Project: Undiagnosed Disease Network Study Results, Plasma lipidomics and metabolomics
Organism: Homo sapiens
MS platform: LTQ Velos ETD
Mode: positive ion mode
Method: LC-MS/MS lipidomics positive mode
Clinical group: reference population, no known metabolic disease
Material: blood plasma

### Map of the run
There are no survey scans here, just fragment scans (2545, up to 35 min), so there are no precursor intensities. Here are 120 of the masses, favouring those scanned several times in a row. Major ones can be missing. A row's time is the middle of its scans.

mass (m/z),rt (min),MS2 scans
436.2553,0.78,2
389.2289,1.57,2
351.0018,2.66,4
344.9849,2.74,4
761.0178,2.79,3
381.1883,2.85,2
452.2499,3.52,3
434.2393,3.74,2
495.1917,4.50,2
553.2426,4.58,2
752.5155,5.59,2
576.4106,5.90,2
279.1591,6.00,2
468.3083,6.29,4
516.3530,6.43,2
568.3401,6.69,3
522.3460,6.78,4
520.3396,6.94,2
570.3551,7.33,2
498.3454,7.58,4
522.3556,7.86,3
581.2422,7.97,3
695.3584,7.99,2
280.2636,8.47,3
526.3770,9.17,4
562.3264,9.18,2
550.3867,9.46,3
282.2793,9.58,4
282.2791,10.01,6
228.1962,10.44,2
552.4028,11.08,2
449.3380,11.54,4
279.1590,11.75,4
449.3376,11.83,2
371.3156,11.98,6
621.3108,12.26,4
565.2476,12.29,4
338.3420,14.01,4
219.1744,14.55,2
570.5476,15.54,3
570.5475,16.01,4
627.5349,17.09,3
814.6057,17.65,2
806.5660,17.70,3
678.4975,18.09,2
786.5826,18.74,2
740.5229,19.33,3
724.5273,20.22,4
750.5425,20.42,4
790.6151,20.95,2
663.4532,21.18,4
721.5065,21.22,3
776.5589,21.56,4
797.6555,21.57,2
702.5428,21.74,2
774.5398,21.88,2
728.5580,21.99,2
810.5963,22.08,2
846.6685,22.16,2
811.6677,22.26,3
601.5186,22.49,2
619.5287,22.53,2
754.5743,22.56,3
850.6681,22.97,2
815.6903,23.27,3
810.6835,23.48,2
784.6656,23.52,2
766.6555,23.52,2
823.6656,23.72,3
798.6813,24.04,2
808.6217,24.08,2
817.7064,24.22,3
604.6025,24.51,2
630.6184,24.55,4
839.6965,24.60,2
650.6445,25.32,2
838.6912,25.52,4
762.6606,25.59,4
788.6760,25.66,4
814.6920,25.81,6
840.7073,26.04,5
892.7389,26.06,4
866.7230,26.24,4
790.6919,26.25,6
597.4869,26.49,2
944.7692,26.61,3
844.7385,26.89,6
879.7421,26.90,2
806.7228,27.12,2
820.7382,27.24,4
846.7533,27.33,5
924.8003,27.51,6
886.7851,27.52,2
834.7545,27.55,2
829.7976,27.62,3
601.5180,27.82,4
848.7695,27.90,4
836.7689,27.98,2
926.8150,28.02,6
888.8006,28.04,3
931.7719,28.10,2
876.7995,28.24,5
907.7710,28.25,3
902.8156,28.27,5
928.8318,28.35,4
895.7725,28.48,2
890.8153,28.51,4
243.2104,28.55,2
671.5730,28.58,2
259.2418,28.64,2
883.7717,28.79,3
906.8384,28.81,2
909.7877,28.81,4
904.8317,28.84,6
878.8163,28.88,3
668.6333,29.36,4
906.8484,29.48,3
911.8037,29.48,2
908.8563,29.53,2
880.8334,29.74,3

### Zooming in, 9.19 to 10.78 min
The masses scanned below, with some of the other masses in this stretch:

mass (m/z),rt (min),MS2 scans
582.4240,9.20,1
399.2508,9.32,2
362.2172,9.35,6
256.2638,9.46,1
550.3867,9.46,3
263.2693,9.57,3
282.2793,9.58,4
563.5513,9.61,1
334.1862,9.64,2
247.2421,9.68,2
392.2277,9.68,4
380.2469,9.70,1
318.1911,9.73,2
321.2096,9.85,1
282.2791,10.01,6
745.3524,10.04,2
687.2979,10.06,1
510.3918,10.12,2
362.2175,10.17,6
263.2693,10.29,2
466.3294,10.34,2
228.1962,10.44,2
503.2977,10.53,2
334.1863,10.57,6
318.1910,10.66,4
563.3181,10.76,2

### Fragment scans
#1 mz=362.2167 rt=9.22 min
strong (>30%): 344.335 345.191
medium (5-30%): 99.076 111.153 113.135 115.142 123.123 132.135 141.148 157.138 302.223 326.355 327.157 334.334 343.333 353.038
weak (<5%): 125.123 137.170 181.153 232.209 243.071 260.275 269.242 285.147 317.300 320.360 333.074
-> Likely formula C17H28O7 ([M+NH4]+, ion C17H32NO7+). This scan alone may not settle the call. (p = 0.75).
Peak formulas, by exact mass:
  345.191: C17H29O7+ loss of NH3

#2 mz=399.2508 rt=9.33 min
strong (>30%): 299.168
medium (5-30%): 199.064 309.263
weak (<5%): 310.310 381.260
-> The ion is C18H40O7P+. This scan alone may not settle the call. Much of the strong signal is not assigned to this ion.

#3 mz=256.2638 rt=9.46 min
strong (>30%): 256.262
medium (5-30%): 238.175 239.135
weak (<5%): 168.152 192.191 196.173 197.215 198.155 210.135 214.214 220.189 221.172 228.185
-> Best ion formula, uncertain: C16H34NO+. This scan alone may not settle the call.

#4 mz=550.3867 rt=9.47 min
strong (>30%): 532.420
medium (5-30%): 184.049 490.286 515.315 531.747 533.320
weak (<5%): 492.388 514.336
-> Best ion formula, uncertain: C28H57NO7P+. Much of the strong signal is not assigned to this ion.

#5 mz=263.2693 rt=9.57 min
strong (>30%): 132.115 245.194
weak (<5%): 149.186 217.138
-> Best ion formula, uncertain: C14H35N2O2+. This scan alone may not settle the call. (p = 0.73)

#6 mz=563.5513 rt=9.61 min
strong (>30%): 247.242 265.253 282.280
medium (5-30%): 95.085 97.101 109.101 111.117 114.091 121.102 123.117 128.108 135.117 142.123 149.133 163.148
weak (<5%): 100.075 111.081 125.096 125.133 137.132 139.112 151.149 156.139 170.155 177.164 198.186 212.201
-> The ion is C36H71N2O2+. (p = 1.00). Likely class: Fatty Acyls.
Peak formulas, by exact mass:
  282.280: C18H36NO+
  265.253: C18H33O+
  247.242: C18H31+
  163.148: C12H19+
  149.133: C11H17+
  142.123: C8H16NO+
  135.117: C10H15+
  128.108: C7H14NO+
  123.117: C9H15+
  121.102: C9H13+
  114.091: C6H12NO+
  111.117: C8H15+
  111.081: C7H11O+
  109.101: C8H13+
  100.075: C5H10NO+
  97.101: C7H13+
  95.085: C7H11+

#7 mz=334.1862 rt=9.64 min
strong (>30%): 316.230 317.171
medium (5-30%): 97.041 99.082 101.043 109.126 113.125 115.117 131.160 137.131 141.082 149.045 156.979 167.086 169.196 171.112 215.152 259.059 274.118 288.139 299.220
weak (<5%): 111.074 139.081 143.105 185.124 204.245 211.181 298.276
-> Best ion formula, uncertain: C15H28NO7+. This scan alone may not settle the call.

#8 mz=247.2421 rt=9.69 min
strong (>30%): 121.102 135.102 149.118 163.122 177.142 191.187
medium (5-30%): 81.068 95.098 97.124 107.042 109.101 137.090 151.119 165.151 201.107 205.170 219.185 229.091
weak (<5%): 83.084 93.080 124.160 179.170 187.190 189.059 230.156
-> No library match. No formula scored well. Small ions: 109.101 C8H13+.

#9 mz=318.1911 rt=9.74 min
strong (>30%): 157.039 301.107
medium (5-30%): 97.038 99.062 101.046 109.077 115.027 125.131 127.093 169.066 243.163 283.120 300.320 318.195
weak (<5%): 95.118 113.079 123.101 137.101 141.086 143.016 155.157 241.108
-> The ion is C15H28NO6+. This scan alone may not settle the call. Much of the strong signal is not assigned to this ion.

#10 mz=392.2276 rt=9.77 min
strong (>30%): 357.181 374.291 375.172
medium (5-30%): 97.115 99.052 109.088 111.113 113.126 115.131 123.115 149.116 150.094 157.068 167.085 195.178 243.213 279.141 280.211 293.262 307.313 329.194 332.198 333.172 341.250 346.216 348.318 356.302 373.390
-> Best ion formula, uncertain: C18H34NO8+. This scan alone may not settle the call.

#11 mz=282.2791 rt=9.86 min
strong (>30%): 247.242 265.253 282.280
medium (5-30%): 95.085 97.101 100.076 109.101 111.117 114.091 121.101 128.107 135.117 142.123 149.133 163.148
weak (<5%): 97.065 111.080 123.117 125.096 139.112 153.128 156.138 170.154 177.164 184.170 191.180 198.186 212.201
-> Tentatively the lipid FA 18:1 amide (C18H35NO, [M+H]+). (p = 0.50).
Peak formulas, by exact mass:
  282.280: C18H36NO+ precursor
  265.253: C18H33O+ loss of NH3
  247.242: C18H31+ loss of H2O + NH3
  212.201: C13H26NO+ loss of C5H10
  198.186: C12H24NO+ loss of C6H12
  184.170: C11H22NO+ loss of C7H14
  170.154: C10H20NO+
  156.138: C9H18NO+
  153.128: C10H17O+
  149.133: C11H17+
  142.123: C8H16NO+
  139.112: C9H15O+
  135.117: C10H15+
  128.107: C7H14NO+
  125.096: C8H13O+
  123.117: C9H15+
  121.101: C9H13+
  114.091: C6H12NO+
  111.117: C8H15+
  111.080: C7H11O+
  109.101: C8H13+
  100.076: C5H10NO+
  97.101: C7H13+
  97.065: C6H9O+
  95.085: C7H11+

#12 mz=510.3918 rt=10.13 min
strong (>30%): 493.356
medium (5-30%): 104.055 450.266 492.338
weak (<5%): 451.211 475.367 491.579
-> Best ion formula, uncertain: C26H57NO6P+. This scan alone may not settle the call.

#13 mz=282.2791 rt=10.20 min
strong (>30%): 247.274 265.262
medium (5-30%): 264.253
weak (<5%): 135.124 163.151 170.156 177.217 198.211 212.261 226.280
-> The ion is C18H36NO+. This scan alone may not settle the call. Much of the strong signal is not assigned to this ion.

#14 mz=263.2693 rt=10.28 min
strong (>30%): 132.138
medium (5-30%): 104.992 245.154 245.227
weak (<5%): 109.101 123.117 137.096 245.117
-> Best ion formula, uncertain: C14H35N2O2+. (p = 0.74).
Peak formulas, by exact mass:
  132.138: C7H18NO+

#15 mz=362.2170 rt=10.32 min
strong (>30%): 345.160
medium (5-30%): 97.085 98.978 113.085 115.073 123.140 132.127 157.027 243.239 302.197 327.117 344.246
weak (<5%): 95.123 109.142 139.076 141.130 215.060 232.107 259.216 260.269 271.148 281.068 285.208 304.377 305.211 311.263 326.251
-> The ion is C17H32NO7+. This scan alone may not settle the call.

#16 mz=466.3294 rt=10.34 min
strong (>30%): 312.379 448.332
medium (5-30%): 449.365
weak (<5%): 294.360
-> The ion is C23H49NO6P+. This scan alone may not settle the call. Much of the strong signal is not assigned to this ion.

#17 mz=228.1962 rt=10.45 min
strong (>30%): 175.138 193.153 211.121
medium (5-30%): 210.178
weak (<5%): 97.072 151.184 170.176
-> Best ion formula, uncertain: C13H26NO2+. This scan alone may not settle the call. Much of the strong signal is not assigned to this ion.

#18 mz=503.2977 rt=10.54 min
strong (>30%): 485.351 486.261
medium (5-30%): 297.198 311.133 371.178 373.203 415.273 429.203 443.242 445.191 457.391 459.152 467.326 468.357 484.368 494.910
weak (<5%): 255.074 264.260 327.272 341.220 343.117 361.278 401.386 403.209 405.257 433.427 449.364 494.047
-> Best ion formula, uncertain: C27H44NaO7+. This scan alone may not settle the call.

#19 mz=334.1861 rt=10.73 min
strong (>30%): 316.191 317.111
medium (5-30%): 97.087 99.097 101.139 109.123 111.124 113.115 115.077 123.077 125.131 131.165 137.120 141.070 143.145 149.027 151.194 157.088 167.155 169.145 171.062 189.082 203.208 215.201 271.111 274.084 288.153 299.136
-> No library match. No formula scored well. Small ions: 167.155 C10H19N2+.

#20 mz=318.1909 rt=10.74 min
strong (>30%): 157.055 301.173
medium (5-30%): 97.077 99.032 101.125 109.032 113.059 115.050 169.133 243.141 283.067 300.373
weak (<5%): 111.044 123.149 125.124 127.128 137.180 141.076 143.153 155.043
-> The ion is C15H28NO6+. This scan alone may not settle the call. Much of the strong signal is not assigned to this ion.

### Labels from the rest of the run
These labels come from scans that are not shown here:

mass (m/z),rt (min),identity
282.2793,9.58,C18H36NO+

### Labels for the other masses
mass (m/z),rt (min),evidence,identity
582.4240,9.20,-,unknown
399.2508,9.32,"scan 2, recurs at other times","probably C18H40O7P+ (the spectrum may be mixed) (perhaps background, or a peak's tail)"
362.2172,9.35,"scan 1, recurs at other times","probably C17H28O7 [M+NH4]+ (perhaps background, or a peak's tail)"
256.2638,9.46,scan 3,tentatively C16H34NO+
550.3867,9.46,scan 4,tentatively C28H57NO7P+ (the spectrum may be mixed)
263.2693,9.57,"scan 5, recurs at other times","tentatively C14H35N2O2+ (perhaps background, or a peak's tail)"
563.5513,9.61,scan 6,C36H71N2O2+
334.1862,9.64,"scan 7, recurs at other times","tentatively C15H28NO7+ (perhaps background, or a peak's tail)"
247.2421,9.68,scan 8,unknown
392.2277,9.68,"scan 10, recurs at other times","tentatively C18H34NO8+ (perhaps background, or a peak's tail)"
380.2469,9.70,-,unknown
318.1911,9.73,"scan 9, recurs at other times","probably C15H28NO6+ (the spectrum may be mixed) (perhaps background, or a peak's tail)"
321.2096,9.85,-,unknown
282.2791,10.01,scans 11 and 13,"tentatively FA 18:1 amide, C18H35NO [M+H]+, usually a lab contaminant"
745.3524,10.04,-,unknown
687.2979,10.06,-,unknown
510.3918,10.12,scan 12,tentatively C26H57NO6P+
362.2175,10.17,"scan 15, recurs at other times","probably C17H32NO7+ (perhaps background, or a peak's tail)"
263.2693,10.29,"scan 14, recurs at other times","tentatively C14H35N2O2+ (perhaps background, or a peak's tail)"
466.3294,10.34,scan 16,probably C23H49NO6P+ (the spectrum may be mixed)
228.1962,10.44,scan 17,tentatively C13H26NO2+ (the spectrum may be mixed)
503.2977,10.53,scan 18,tentatively C27H44NaO7+
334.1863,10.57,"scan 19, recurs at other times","unknown (perhaps background, or a peak's tail)"
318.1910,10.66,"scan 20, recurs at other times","probably C15H28NO6+ (the spectrum may be mixed) (perhaps background, or a peak's tail)"
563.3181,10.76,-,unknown